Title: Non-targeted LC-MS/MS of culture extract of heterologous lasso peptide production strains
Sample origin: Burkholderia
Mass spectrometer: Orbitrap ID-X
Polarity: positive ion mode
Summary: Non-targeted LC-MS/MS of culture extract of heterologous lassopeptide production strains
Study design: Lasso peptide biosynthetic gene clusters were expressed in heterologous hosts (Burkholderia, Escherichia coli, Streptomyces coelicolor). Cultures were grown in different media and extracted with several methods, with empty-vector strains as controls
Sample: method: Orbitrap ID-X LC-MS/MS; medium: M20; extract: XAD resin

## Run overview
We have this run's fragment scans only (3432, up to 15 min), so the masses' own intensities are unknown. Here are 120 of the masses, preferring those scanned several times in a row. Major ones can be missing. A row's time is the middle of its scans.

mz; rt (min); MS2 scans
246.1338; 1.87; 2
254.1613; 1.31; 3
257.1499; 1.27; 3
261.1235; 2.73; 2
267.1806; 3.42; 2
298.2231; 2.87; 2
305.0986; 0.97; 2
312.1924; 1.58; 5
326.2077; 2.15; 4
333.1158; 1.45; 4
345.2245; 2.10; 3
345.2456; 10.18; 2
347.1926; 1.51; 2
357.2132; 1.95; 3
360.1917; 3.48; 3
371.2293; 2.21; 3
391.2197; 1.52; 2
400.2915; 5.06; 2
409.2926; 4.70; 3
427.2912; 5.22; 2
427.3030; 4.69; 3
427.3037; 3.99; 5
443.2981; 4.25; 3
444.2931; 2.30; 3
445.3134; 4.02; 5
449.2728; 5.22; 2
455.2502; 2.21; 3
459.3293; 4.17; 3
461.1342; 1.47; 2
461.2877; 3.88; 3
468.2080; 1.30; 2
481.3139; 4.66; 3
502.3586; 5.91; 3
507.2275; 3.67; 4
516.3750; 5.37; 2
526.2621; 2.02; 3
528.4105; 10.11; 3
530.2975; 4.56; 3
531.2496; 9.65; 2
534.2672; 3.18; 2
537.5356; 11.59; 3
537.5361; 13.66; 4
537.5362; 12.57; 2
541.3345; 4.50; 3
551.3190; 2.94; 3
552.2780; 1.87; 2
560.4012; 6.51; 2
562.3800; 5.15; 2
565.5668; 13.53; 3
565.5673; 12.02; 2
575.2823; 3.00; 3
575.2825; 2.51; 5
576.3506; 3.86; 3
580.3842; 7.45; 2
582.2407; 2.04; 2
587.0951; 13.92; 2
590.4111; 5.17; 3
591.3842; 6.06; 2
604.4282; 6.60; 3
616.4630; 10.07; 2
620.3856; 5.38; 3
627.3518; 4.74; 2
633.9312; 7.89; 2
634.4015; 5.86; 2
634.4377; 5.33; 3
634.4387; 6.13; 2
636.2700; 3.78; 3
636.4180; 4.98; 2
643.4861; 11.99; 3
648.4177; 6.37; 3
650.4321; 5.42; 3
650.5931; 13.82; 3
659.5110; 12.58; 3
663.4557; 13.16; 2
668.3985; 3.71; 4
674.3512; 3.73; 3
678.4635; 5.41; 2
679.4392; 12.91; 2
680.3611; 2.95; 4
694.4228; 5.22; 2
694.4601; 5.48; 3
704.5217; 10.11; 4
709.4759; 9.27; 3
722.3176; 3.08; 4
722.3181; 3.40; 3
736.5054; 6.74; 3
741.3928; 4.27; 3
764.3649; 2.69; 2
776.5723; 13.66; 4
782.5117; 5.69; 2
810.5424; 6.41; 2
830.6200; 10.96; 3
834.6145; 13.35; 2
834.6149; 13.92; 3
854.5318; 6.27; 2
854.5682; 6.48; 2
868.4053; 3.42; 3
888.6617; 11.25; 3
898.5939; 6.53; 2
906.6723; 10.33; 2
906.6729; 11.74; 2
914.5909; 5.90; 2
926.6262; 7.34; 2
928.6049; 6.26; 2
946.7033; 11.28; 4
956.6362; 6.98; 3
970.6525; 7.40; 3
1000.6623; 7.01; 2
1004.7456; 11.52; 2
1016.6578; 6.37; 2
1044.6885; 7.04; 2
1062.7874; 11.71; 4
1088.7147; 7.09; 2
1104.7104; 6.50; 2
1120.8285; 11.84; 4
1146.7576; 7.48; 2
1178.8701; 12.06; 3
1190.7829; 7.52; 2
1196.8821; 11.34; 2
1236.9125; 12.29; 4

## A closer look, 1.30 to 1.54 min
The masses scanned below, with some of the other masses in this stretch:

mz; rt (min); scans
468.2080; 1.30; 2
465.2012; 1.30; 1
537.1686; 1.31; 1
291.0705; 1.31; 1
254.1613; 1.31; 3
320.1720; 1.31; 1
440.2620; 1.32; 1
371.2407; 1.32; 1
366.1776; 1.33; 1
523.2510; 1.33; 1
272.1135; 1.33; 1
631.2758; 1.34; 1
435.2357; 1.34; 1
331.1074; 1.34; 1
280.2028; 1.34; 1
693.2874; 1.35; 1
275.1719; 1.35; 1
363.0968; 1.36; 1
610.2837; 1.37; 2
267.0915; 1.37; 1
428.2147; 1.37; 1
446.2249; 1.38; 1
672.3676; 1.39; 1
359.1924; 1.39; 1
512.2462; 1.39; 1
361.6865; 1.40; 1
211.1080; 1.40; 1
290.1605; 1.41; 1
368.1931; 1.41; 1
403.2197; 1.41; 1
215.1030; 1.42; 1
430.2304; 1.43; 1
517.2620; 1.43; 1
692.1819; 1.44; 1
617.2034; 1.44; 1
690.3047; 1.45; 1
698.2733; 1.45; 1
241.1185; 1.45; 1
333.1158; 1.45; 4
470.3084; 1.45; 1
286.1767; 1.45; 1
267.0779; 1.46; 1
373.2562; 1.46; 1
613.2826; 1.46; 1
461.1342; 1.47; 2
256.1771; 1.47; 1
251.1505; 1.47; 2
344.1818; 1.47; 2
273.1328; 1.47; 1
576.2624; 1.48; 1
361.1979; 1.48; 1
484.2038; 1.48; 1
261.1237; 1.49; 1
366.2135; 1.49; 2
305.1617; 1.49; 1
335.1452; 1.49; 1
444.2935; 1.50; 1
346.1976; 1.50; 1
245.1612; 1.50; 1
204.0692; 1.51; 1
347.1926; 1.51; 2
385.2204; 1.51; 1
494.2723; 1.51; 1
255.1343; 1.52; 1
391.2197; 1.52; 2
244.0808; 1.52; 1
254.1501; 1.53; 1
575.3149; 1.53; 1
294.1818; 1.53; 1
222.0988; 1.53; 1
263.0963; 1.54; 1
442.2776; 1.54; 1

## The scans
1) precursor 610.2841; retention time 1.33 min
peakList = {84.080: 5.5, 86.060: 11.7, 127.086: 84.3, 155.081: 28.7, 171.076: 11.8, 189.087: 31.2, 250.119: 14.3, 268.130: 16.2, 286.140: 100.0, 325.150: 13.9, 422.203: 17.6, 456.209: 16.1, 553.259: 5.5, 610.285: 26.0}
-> [M+H]+ of C26H39N7O10; a weak lead is NCC(=O)N1CCCC1C(=O)N1CC(O)CC1C(=O)NCC(=O)N1CCCC1C(=O)N1CC(O)CC1C(=O)NCC(=O)O or something close to it. Confidence 0.62.
Assigned peaks: m/z 84.080 C5H10N+; m/z 86.060 C4H8NO+; m/z 127.086 C6H11N2O+; m/z 155.081 C7H11N2O2+; m/z 171.076 C7H11N2O3+; m/z 189.087 C7H13N2O4+; m/z 250.119 C12H16N3O3+; m/z 456.209 C19H30N5O8+; m/z 553.259 C24H37N6O9+ loss of C2H3NO; m/z 610.285 C26H40N7O10+ (precursor)

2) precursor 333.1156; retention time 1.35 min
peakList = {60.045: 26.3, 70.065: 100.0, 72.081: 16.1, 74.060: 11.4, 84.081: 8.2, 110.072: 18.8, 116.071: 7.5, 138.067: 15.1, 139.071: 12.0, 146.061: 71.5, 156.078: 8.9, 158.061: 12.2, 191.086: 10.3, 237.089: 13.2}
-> Ion formula probably C13H18N4NaO5+. Another ion of the same compound would help confirm this. Confidence 0.52.
Assigned peaks: m/z 60.045 C2H6NO+; m/z 70.065 C4H8N+; m/z 72.081 C4H10N+; m/z 74.060 C3H8NO+; m/z 84.081 C5H10N+; m/z 110.072 C5H8N3+; m/z 116.071 C5H10NO2+; m/z 138.067 C8H10O2+•; m/z 139.071 C3H11N2O4+; m/z 156.078 C9H11NNa+

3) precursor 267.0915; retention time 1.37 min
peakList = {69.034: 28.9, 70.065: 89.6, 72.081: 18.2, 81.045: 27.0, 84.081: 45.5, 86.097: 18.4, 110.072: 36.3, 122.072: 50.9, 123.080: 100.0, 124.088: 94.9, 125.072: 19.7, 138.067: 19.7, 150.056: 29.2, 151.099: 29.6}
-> Candidate ion formulas, none certain: C11H15N4O2S+ 0.76. Top candidate: [M+H]+ of C11H14N4O2S. Under C11H15N4O2S+: peaks explained: 138.067 C6H8N3O+, 124.088 C6H10N3+, 123.080 C8H11O+, 122.072 C6H8N3+, 110.072 C5H8N3+, 86.097 C5H12N+, 84.081 C5H10N+, 81.045 C4H5N2+, 72.081 C4H10N+, 70.065 C4H8N+, 69.034 C4H5O+. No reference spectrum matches.

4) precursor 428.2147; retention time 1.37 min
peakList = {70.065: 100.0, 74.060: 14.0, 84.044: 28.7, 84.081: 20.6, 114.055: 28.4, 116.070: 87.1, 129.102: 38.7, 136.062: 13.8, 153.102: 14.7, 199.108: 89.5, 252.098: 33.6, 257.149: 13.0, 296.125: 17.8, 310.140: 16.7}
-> Ion formula probably C18H30N5O7+. Confidence 0.58.
Assigned peaks: m/z 70.065 C4H8N+; m/z 74.060 C3H8NO+; m/z 84.044 C4H6NO+; m/z 84.081 C5H10N+; m/z 114.055 C5H8NO2+; m/z 116.070 C5H10NO2+; m/z 129.102 C6H13N2O+; m/z 136.062 C5H6N5+; m/z 153.102 C8H13N2O+; m/z 199.108 C9H15N2O3+; m/z 252.098 C11H14N3O4+; m/z 257.149 C12H21N2O4+; m/z 310.140 C14H20N3O5+

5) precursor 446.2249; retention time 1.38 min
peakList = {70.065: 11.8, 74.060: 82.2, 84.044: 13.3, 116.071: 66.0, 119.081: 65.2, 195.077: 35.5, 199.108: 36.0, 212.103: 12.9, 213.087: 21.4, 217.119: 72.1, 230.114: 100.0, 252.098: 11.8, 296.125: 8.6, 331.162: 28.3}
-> Ion C18H32N5O8+, likely [M+H]+ of C18H31N5O8; structure open. Confidence 0.99. Class: Carboxylic acids and derivatives.
Assigned peaks: m/z 70.065 C4H8N+; m/z 74.060 C3H8NO+; m/z 84.044 C4H6NO+; m/z 116.071 C5H10NO2+; m/z 119.081 C4H11N2O2+; m/z 195.077 C9H11N2O3+; m/z 199.108 C9H15N2O3+; m/z 212.103 C9H14N3O3+; m/z 213.087 C9H13N2O4+; m/z 217.119 C9H17N2O4+; m/z 230.114 C9H16N3O4+; m/z 252.098 C11H14N3O4+; m/z 296.125 C13H18N3O5+; m/z 331.162 C13H23N4O6+
Candidates for C18H31N5O8 [M+H]+, with the chance of each: CC(O)C(N)C(=O)NC(CCC(N)=O)C(=O)NC(C(=O)N1CCCC1C(=O)O)C(C)O (in silico) 0.19; not listed 0.81

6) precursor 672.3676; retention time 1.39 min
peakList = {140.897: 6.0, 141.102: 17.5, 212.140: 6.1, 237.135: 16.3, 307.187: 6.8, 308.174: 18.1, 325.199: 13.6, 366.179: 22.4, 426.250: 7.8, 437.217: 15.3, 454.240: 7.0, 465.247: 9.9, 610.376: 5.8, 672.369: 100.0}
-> By mass alone: 141.102 C7H13N2O+. No formula scored well. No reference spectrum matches.

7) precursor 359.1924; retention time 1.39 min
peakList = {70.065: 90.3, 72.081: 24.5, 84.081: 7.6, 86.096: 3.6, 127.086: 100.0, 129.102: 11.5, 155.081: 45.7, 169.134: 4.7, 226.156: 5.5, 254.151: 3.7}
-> Ion C15H27N4O6+, likely [M+H]+ of C15H26N4O6; structure open. Confidence 0.99. Class: Polypeptides.
Assigned peaks: m/z 70.065 C4H8N+; m/z 72.081 C4H10N+; m/z 84.081 C5H10N+; m/z 127.086 C6H11N2O+; m/z 129.102 C6H13N2O+; m/z 155.081 C7H11N2O2+; m/z 169.134 C9H17N2O+; m/z 226.156 C11H20N3O2+
Candidates for C15H26N4O6 [M+H]+, with the chance of each: CC(C)C(NC(=O)C1CCCN1C(=O)CN)C(=O)NC(CO)C(=O)O (in silico) 0.19; not listed 0.81

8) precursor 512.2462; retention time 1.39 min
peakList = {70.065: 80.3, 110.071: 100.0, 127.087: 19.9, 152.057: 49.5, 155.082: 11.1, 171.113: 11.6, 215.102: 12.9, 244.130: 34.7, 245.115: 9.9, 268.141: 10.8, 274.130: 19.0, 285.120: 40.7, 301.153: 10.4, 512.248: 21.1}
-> Ion formula probably C21H34N7O8+. Another ion of the same compound would help confirm this. Confidence 0.61.
Assigned peaks: m/z 70.065 C4H8N+; m/z 110.071 C5H8N3+; m/z 127.087 C6H11N2O+; m/z 152.057 C5H6N5O+; m/z 155.082 C7H11N2O2+; m/z 171.113 C8H15N2O2+; m/z 215.102 C9H15N2O4+; m/z 245.115 C11H13N6O+; m/z 268.141 C11H18N5O3+; m/z 274.130 C13H16N5O2+; m/z 512.248 C21H34N7O8+ (precursor)

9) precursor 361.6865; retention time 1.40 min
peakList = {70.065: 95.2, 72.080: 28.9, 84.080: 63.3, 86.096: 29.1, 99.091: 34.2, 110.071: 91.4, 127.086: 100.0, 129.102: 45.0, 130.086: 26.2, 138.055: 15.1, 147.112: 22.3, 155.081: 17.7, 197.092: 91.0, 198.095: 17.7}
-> By mass alone: 147.112 C6H15N2O2+, 110.071 C5H8N3+, 99.091 C5H11N2+, 86.096 C5H12N+, 84.080 C5H10N+, 72.080 C4H10N+, 70.065 C4H8N+. No formula scored well. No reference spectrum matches.

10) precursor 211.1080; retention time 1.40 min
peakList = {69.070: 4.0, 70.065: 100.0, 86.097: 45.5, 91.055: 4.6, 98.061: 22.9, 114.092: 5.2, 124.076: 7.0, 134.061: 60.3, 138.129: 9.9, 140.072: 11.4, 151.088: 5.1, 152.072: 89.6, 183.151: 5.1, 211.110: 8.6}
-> Ion C10H15N2O3+, likely [M+H]+ of C10H14N2O3; structure open. Confidence 0.91. Class: Carboxylic acids and derivatives. This scan alone may not settle the call.
Assigned peaks: m/z 69.070 C5H9+; m/z 70.065 C4H8N+; m/z 86.097 C5H12N+; m/z 91.055 C7H7+; m/z 98.061 C5H8NO+; m/z 114.092 C6H12NO+ loss of C4H3NO2; m/z 124.076 C7H10NO+ loss of C3H5NO2; m/z 134.061 C8H8NO+ loss of C2H7NO2; m/z 140.072 C7H10NO2+ loss of C3H5NO; m/z 211.110 C10H15N2O3+ (precursor)
Candidates for C10H14N2O3 [M+H]+, with the chance of each: Cyclic-Pro-hyp, O=C1C2CC(O)CN2C(=O)C2CCCN12 0.32; not listed 0.68

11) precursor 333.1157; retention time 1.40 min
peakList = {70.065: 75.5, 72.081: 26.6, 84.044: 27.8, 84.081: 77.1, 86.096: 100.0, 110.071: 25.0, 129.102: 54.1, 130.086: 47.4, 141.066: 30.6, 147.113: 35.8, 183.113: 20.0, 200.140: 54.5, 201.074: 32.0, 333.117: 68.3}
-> Precursor loses C5H8O4 to 201.074. By mass alone: 147.113 C6H15N2O2+, 141.066 C6H9N2O2+, 130.086 C6H12NO2+, 129.102 C6H13N2O+, 110.071 C5H8N3+, 86.096 C5H12N+, 84.081 C5H10N+, 84.044 C4H6NO+, 72.081 C4H10N+, 70.065 C4H8N+. Candidate ion formulas, none certain: C10H17N6O7+ 0.27. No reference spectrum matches.

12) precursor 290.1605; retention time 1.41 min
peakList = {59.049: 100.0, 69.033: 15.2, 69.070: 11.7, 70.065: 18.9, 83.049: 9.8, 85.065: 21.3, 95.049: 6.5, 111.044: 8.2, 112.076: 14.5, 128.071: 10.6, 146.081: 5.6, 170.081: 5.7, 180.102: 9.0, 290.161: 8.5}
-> Ion formula probably C13H24NO6+. Confidence 0.79.
Assigned peaks: m/z 59.049 C3H7O+; m/z 69.033 C4H5O+; m/z 69.070 C5H9+; m/z 70.065 C4H8N+; m/z 83.049 C5H7O+; m/z 85.065 C5H9O+; m/z 95.049 C6H7O+; m/z 111.044 C6H7O2+; m/z 112.076 C6H10NO+; m/z 128.071 C6H10NO2+; m/z 146.081 C6H12NO3+; m/z 170.081 C8H12NO3+; m/z 180.102 C10H14NO2+; m/z 290.161 C13H24NO6+ (precursor)

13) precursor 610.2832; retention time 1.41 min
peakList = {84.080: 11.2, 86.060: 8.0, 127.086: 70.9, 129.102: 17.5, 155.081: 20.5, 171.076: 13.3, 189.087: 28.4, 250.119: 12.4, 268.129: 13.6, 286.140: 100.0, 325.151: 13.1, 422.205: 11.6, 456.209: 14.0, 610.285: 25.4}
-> [M+H]+ of C26H39N7O10; a weak lead is NCC(=O)N1CCCC1C(=O)N1CC(O)CC1C(=O)NCC(=O)N1CCCC1C(=O)N1CC(O)CC1C(=O)NCC(=O)O or something close to it. Confidence 0.60.
Assigned peaks: m/z 84.080 C5H10N+; m/z 86.060 C4H8NO+; m/z 127.086 C6H11N2O+; m/z 129.102 C6H13N2O+; m/z 155.081 C7H11N2O2+; m/z 171.076 C7H11N2O3+; m/z 189.087 C7H13N2O4+; m/z 250.119 C12H16N3O3+; m/z 325.151 C14H21N4O5+; m/z 456.209 C19H30N5O8+; m/z 610.285 C26H40N7O10+ (precursor)

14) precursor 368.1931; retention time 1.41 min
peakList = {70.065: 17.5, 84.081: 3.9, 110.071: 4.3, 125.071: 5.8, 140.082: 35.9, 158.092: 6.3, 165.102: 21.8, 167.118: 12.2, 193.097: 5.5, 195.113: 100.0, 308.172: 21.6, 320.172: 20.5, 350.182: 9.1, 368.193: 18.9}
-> Ion formula probably C16H26N5O5+. Confidence 0.84.
Assigned peaks: m/z 70.065 C4H8N+; m/z 110.071 C5H8N3+; m/z 125.071 C6H9N2O+; m/z 140.082 C6H10N3O+; m/z 158.092 C6H12N3O2+; m/z 165.102 C9H13N2O+; m/z 167.118 C9H15N2O+; m/z 193.097 C10H13N2O2+; m/z 195.113 C10H15N2O2+; m/z 308.172 C14H22N5O3+ loss of C2H4O2; m/z 320.172 C15H22N5O3+ loss of CH4O2; m/z 350.182 C16H24N5O4+ loss of H2O; m/z 368.193 C16H26N5O5+ (precursor)

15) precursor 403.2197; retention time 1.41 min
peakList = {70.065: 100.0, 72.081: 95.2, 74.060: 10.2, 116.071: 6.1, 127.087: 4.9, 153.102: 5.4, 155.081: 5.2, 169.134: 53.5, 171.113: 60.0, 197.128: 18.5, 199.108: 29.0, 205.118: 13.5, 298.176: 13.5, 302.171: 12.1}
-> Ion C17H31N4O7+, likely [M+H]+ of C17H30N4O7; structure open. Confidence 0.98. Class: Polypeptides.
Assigned peaks: m/z 70.065 C4H8N+; m/z 72.081 C4H10N+; m/z 74.060 C3H8NO+; m/z 116.071 C5H10NO2+; m/z 127.087 C6H11N2O+; m/z 153.102 C8H13N2O+; m/z 155.081 C7H11N2O2+; m/z 169.134 C9H17N2O+; m/z 171.113 C8H15N2O2+; m/z 197.128 C10H17N2O2+; m/z 199.108 C9H15N2O3+; m/z 205.118 C8H17N2O4+; m/z 298.176 C14H24N3O4+; m/z 302.171 C13H24N3O5+
Candidates for C17H30N4O7 [M+H]+, with the chance of each: CC(C)C(NC(=O)C1CCCN1C(=O)C(N)C(C)O)C(=O)NC(CO)C(=O)O (in silico) 0.19; not listed 0.81

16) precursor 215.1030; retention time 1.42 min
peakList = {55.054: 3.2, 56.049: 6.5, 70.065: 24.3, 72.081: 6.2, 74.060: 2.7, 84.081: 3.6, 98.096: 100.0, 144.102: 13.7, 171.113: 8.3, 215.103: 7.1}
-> Ion formula probably C9H15N2O4+. Confidence 0.70.
Assigned peaks: m/z 56.049 C3H6N+; m/z 70.065 C4H8N+; m/z 72.081 C4H10N+; m/z 98.096 C6H12N+; m/z 144.102 C7H14NO2+ loss of C2HNO2; m/z 171.113 C8H15N2O2+ loss of CO2; m/z 215.103 C9H15N2O4+ (precursor)

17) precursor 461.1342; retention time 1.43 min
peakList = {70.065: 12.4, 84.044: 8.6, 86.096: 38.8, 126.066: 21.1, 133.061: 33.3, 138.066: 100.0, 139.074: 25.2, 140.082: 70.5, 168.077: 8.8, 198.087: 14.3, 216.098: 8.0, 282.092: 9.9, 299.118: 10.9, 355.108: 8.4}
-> By mass alone: 140.082 C6H10N3O+, 138.066 C6H8N3O+, 126.066 C5H8N3O+, 86.096 C5H12N+, 84.044 C4H6NO+, 70.065 C4H8N+. Candidate ion formulas, none certain: C17H25N4O9S+ 0.10. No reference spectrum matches.

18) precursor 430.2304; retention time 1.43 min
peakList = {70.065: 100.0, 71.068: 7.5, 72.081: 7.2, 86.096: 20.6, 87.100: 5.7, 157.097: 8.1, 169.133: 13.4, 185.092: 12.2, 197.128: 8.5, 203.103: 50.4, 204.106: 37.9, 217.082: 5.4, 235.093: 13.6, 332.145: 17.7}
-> Ion C18H32N5O7+, likely [M+H]+ of C18H31N5O7; structure open. Confidence 0.91. Class: Polypeptides.
Assigned peaks: m/z 70.065 C4H8N+; m/z 72.081 C4H10N+; m/z 86.096 C5H12N+; m/z 157.097 C7H13N2O2+; m/z 169.133 C9H17N2O+; m/z 185.092 C8H13N2O3+; m/z 197.128 C10H17N2O2+; m/z 203.103 C8H15N2O4+; m/z 217.082 C8H13N2O5+; m/z 235.093 C8H15N2O6+; m/z 332.145 C13H22N3O7+ loss of C5H10N2
Candidates for C18H31N5O7 [M+H]+, with the chance of each: CCC(C)C(N)C(=O)NC(CC(N)=O)C(=O)N1CCCC1C(=O)NC(CO)C(=O)O (in silico) 0.14; not listed 0.86

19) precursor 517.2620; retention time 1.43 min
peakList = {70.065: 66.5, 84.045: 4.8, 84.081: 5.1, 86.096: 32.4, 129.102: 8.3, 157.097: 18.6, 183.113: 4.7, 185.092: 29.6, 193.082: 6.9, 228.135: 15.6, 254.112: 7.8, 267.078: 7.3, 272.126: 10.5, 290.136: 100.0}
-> Ion formula probably C21H37N6O9+. Another ion of the same compound would help confirm this. Confidence 0.76.
Assigned peaks: m/z 70.065 C4H8N+; m/z 84.045 C4H6NO+; m/z 84.081 C5H10N+; m/z 86.096 C5H12N+; m/z 129.102 C6H13N2O+; m/z 157.097 C7H13N2O2+; m/z 183.113 C9H15N2O2+; m/z 185.092 C8H13N2O3+; m/z 193.082 C6H13N2O5+

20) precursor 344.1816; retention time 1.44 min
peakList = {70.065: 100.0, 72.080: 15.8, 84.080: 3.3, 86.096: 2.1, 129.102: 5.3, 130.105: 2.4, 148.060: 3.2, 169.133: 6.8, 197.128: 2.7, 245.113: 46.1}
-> [M+H]+ of C15H25N3O6; a weak lead is Val-Pro-Glu, CC(C)C(N)C(=O)N1CCCC1C(=O)NC(CCC(=O)O)C(=O)O or something close to it. Confidence 0.53. Class: Polypeptides.
Assigned peaks: m/z 70.065 C4H8N+; m/z 72.080 C4H10N+; m/z 129.102 C6H13N2O+; m/z 169.133 C9H17N2O+; m/z 245.113 C10H17N2O5+ loss of C5H9NO

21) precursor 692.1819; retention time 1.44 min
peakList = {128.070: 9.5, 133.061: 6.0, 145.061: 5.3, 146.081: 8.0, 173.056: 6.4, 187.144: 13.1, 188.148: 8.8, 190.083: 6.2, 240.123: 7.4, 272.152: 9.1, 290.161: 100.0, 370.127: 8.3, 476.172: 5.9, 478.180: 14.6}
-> By mass alone: 146.081 C6H12NO3+, 145.061 C5H9N2O3+, 128.070 C6H10NO2+. No formula scored well. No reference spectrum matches.

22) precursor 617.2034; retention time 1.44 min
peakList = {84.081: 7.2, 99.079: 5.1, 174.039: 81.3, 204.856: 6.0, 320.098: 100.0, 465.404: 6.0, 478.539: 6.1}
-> By mass alone: 84.081 C5H10N+. Candidate ion formulas, none certain: C22H37N2O18+ 0.19. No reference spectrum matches.

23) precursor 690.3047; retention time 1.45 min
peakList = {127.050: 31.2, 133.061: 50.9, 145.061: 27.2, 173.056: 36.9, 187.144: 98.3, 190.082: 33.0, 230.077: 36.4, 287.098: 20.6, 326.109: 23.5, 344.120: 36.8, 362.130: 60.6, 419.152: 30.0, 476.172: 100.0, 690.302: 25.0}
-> By mass alone: 173.056 C6H9N2O4+, 145.061 C5H9N2O3+, 127.050 C5H7N2O2+. No formula scored well. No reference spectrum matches.

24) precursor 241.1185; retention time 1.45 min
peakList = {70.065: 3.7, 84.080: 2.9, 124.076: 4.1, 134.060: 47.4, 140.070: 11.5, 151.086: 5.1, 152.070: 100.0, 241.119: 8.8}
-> Ion C11H17N2O4+, likely [M+H]+ of C11H16N2O4; structure open. Confidence 0.97. Class: Pyridines and derivatives.
Assigned peaks: m/z 124.076 C7H10NO+; m/z 134.060 C8H8NO+; m/z 140.070 C7H10NO2+; m/z 151.086 C8H11N2O+ loss of C3H6O3; m/z 152.070 C8H10NO2+ loss of C3H7NO2; m/z 241.119 C11H17N2O4+ (precursor)
Candidates for C11H16N2O4 [M+H]+, with the chance of each: Cc1ncc(CO)c(CNC(C)C(=O)O)c1O 0.42; Cc1ncc(CO)c(CNC(=O)C(C)O)c1O (in silico) 0.04; not listed 0.54

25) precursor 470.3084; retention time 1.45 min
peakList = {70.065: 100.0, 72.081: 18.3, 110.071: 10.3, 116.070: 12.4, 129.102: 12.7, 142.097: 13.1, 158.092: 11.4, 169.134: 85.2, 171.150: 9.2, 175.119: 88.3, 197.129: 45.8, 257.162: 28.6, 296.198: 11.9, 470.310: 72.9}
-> Ion C21H40N7O5+, likely [M+H]+ of C21H39N7O5; structure open. Confidence 0.99. Class: Polypeptides.
Assigned peaks: m/z 70.065 C4H8N+; m/z 72.081 C4H10N+; m/z 110.071 C5H8N3+; m/z 116.070 C5H10NO2+; m/z 129.102 C6H13N2O+; m/z 142.097 C6H12N3O+; m/z 158.092 C6H12N3O2+; m/z 169.134 C9H17N2O+; m/z 171.150 C9H19N2O+; m/z 175.119 C6H15N4O2+; m/z 197.129 C10H17N2O2+; m/z 257.162 C11H21N4O3+; m/z 470.310 C21H40N7O5+ (precursor)
Candidates for C21H39N7O5 [M+H]+, with the chance of each: CC(C)C(NC(=O)C1CCCN1)C(=O)NC(C(=O)NC(CCCNC(=N)N)C(=O)O)C(C)C (in silico) 0.10; not listed 0.90

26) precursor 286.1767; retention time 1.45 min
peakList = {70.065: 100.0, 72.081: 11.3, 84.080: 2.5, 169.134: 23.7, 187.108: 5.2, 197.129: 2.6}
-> [M+H]+ of C13H23N3O4; a weak lead is Pro-Val-Ala, CC(NC(=O)C(NC(=O)C1CCCN1)C(C)C)C(=O)O or something close to it. Confidence 0.69. Class: Carboxylic acids and derivatives.
Assigned peaks: m/z 70.065 C4H8N+; m/z 72.081 C4H10N+; m/z 169.134 C9H17N2O+; m/z 187.108 C8H15N2O3+ loss of C5H9NO

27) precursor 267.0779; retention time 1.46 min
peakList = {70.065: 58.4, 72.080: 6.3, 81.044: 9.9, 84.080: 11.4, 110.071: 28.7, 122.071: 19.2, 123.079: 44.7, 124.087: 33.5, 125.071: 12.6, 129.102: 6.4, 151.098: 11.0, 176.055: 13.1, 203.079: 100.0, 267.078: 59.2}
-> Ion formula probably C15H11N2O3+. May be an in-source fragment. Some main peaks are unassigned, so the spectrum may be mixed.

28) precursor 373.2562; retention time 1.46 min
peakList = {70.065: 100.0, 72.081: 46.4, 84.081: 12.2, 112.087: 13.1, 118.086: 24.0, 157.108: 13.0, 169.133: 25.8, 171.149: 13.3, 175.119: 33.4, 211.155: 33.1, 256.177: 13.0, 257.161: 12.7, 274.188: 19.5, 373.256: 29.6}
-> Ion C16H33N6O4+, likely [M+H]+ of C16H32N6O4; structure open. This scan alone may not settle the call. Confidence 0.84.
Assigned peaks: m/z 70.065 C4H8N+; m/z 72.081 C4H10N+; m/z 84.081 C5H10N+; m/z 112.087 C5H10N3+; m/z 118.086 C5H12NO2+; m/z 157.108 C6H13N4O+; m/z 169.133 C9H17N2O+; m/z 171.149 C9H19N2O+; m/z 175.119 C6H15N4O2+; m/z 211.155 C10H19N4O+; m/z 256.177 C11H22N5O2+; m/z 257.161 C11H21N4O3+; m/z 274.188 C11H24N5O3+ loss of C5H9NO; m/z 373.256 C16H33N6O4+ (precursor)
Candidates for C16H32N6O4 [M+H]+, with the chance of each: Arg-Val-Val, CC(C)C(NC(=O)C(NC(=O)C(N)CCCN=C(N)N)C(C)C)C(=O)O 0.41; not listed 0.59

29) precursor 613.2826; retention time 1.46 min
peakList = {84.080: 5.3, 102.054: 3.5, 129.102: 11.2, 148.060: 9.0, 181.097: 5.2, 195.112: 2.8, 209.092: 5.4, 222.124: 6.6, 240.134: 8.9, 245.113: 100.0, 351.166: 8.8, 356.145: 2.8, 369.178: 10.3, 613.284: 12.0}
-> Ion formula probably C26H41N6O11+. Confidence 0.60.
Assigned peaks: m/z 84.080 C5H10N+; m/z 129.102 C6H13N2O+; m/z 148.060 C5H10NO4+; m/z 181.097 C9H13N2O2+; m/z 209.092 C10H13N2O3+; m/z 222.124 C11H16N3O2+; m/z 240.134 C11H18N3O3+; m/z 245.113 C10H17N2O5+; m/z 369.178 C16H25N4O6+; m/z 613.284 C26H41N6O11+ (precursor)

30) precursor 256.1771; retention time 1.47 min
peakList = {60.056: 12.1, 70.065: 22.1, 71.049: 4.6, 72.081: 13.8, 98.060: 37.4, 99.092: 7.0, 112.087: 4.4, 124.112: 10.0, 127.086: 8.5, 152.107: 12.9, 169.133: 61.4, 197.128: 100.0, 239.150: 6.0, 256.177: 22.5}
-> Ion C11H22N5O2+, likely [M+H]+ of C11H21N5O2; structure open. Confidence 0.99. Class: Carboxylic acids and derivatives.
Assigned peaks: m/z 70.065 C4H8N+; m/z 71.049 C4H7O+; m/z 72.081 C4H10N+; m/z 98.060 C5H8NO+; m/z 99.092 C5H11N2+; m/z 112.087 C5H10N3+; m/z 124.112 C8H14N+; m/z 127.086 C6H11N2O+; m/z 152.107 C9H14NO+; m/z 169.133 C9H17N2O+ loss of C2H5N3O; m/z 197.128 C10H17N2O2+ loss of CH5N3; m/z 239.150 C11H19N4O2+ loss of NH3; m/z 256.177 C11H22N5O2+ (precursor)
Candidates for C11H21N5O2 [M+H]+, with the chance of each: CC(C)C1NC(=O)C(CCCNC(=N)N)NC1=O (in silico) 0.20; not listed 0.80

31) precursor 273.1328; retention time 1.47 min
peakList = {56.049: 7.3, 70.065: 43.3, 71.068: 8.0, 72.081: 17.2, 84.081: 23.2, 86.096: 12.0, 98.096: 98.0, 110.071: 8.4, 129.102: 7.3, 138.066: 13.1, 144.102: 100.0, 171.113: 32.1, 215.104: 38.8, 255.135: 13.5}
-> [M+Na]+ of C12H18N4O2; a weak lead is Cyclo(histidyl-leucyl), CC(C)CC1NC(=O)C(Cc2cnc[nH]2)NC1=O or something close to it. Another ion of the same compound would help confirm this. Confidence 0.51.
Assigned peaks: m/z 56.049 C3H6N+; m/z 70.065 C4H8N+; m/z 72.081 C4H10N+; m/z 84.081 C5H10N+; m/z 86.096 C5H12N+; m/z 98.096 C6H12N+; m/z 110.071 C5H8N3+; m/z 129.102 C6H13N2O+; m/z 138.066 C6H8N3O+; m/z 144.102 C7H14NO2+; m/z 171.113 C8H15N2O2+

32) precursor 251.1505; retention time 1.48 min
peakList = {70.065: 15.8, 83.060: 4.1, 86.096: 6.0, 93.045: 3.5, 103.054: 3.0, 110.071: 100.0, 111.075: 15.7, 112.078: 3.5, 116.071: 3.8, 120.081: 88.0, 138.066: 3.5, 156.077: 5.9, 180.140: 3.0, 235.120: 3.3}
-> Comes out with scan 31, and together they fit one molecule, C12H18N4O2, as [M+Na]+ there and [M+H]+ here. So this ion is probably C12H19N4O2+.
Assigned peaks: m/z 70.065 C4H8N+; m/z 83.060 C4H7N2+; m/z 86.096 C5H12N+; m/z 110.071 C5H8N3+; m/z 120.081 C8H10N+; m/z 156.077 C6H10N3O2+ loss of C6H9N
Candidates for C12H18N4O2 [M+H]+, with the chance of each: Cyclo(histidyl-leucyl), CC(C)CC1NC(=O)C(Cc2cnc[nH]2)NC1=O 0.44; not listed 0.56

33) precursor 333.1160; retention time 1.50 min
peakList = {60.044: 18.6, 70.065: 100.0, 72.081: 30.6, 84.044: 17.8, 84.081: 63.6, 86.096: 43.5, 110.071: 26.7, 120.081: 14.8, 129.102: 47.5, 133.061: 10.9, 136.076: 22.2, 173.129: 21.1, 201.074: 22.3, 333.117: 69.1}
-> Precursor loses C5H8O4 to 201.074. By mass alone: 136.076 C8H10NO+, 129.102 C6H13N2O+, 120.081 C8H10N+, 110.071 C5H8N3+, 86.096 C5H12N+, 84.081 C5H10N+, 84.044 C4H6NO+, 72.081 C4H10N+, 70.065 C4H8N+, 60.044 C2H6NO+. Candidate ion formulas, none certain: C10H17N6O7+ 0.22. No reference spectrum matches.

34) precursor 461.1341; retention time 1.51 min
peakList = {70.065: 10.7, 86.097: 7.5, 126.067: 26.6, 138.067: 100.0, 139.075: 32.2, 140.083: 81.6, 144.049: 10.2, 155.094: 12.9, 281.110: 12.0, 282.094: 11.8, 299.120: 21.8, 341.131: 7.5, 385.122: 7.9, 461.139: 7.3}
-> By mass alone: 86.097 C5H12N+, 70.065 C4H8N+. No formula scored well. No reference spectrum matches.

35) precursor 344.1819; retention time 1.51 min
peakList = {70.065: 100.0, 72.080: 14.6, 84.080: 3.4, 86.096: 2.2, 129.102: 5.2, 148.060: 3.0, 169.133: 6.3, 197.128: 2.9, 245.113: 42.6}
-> [M+H]+ of C15H25N3O6; a weak lead is Val-Pro-Glu, CC(C)C(N)C(=O)N1CCCC1C(=O)NC(CCC(=O)O)C(=O)O or something close to it. Confidence 0.53. Class: Polypeptides.
Assigned peaks: m/z 70.065 C4H8N+; m/z 72.080 C4H10N+; m/z 129.102 C6H13N2O+; m/z 169.133 C9H17N2O+; m/z 245.113 C10H17N2O5+ loss of C5H9NO

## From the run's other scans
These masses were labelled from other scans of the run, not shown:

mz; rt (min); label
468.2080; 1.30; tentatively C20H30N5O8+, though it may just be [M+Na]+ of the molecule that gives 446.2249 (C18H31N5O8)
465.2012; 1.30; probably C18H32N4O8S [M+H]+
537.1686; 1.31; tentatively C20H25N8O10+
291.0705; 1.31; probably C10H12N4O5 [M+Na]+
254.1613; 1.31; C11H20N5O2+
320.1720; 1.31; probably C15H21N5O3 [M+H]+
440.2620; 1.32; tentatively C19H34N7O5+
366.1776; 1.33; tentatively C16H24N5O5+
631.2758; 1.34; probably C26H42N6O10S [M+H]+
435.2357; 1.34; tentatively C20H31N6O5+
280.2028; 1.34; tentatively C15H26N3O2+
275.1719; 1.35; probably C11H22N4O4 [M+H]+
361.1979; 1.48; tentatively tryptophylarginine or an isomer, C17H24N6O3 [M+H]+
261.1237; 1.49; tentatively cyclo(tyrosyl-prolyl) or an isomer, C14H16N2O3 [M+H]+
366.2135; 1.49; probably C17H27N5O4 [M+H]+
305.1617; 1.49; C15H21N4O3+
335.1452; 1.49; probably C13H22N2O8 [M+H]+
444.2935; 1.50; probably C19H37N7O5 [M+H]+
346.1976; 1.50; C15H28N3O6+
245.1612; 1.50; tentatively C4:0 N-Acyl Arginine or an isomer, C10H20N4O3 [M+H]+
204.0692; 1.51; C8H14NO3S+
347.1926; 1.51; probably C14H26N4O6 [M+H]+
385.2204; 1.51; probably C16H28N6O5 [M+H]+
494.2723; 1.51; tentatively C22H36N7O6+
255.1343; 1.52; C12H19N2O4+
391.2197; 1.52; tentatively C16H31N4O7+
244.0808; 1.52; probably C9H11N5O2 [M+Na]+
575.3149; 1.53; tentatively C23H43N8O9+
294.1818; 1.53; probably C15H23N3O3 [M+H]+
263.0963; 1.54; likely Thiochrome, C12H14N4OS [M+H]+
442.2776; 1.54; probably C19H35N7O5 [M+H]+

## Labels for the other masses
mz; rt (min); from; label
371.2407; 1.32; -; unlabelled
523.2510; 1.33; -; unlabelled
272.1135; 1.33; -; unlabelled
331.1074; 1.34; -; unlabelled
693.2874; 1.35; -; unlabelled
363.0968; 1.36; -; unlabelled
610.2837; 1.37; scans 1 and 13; tentatively NCC(=O)N1CCCC1C(=O)N1CC(O)CC1C(=O)NCC(=O)N1CCCC1C(=O)N1CC(O)CC1C(=O)NCC(=O)O or an isomer, C26H39N7O10 [M+H]+
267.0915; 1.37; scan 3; unlabelled
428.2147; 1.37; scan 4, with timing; probably [M+H-H2O]+ of the molecule that gives 446.2249 (C18H31N5O8)
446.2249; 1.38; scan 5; probably C18H31N5O8 [M+H]+
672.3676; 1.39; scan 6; unlabelled
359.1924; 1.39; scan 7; probably C15H26N4O6 [M+H]+
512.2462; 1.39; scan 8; tentatively C21H34N7O8+
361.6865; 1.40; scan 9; unlabelled
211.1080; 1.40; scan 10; probably C10H14N2O3 [M+H]+
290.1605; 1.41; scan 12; tentatively C13H24NO6+
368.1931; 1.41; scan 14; tentatively C16H26N5O5+
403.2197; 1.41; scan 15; probably C17H30N4O7 [M+H]+
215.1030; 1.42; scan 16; tentatively C9H15N2O4+
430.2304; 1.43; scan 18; probably C18H31N5O7 [M+H]+
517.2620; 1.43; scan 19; tentatively C21H37N6O9+
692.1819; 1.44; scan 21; unlabelled
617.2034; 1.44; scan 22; unlabelled
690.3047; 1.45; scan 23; unlabelled
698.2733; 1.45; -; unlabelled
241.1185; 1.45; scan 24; probably C11H16N2O4 [M+H]+
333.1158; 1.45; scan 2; tentatively C13H18N4NaO5+
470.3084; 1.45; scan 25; probably C21H39N7O5 [M+H]+
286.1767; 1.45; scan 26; tentatively Pro-Val-Ala or an isomer, C13H23N3O4 [M+H]+
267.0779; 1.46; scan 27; tentatively C15H11N2O3+ (the spectrum may be mixed)
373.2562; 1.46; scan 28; probably C16H32N6O4 [M+H]+
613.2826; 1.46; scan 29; tentatively C26H41N6O11+
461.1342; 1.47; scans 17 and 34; unlabelled
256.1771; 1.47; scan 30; probably C11H21N5O2 [M+H]+
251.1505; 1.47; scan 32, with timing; probably [M+H]+ of the molecule that gives 273.1328 (tentatively Cyclo(histidyl-leucyl) or an isomer)
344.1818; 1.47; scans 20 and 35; tentatively Val-Pro-Glu or an isomer, C15H25N3O6 [M+H]+
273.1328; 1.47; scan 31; tentatively Cyclo(histidyl-leucyl) or an isomer, C12H18N4O2 [M+Na]+
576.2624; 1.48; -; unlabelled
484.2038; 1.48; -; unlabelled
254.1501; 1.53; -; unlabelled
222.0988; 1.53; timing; probably [M+H]+ of the molecule that gives 244.0808 (C9H11N5O2)

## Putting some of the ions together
- At 1.38 min, 2 masses probably come from one molecule, C18H31N5O8: 446.2249 [M+H]+ and 428.2147 [M+H-H2O]+.
- At 1.47 min, 2 masses probably come from one molecule, tentatively Cyclo(histidyl-leucyl) or an isomer (C12H18N4O2): 273.1328 [M+Na]+ and 251.1505 [M+H]+.
- At 1.52 min, 2 masses probably come from one molecule, C9H11N5O2: 244.0808 [M+Na]+ and 222.0988 [M+H]+.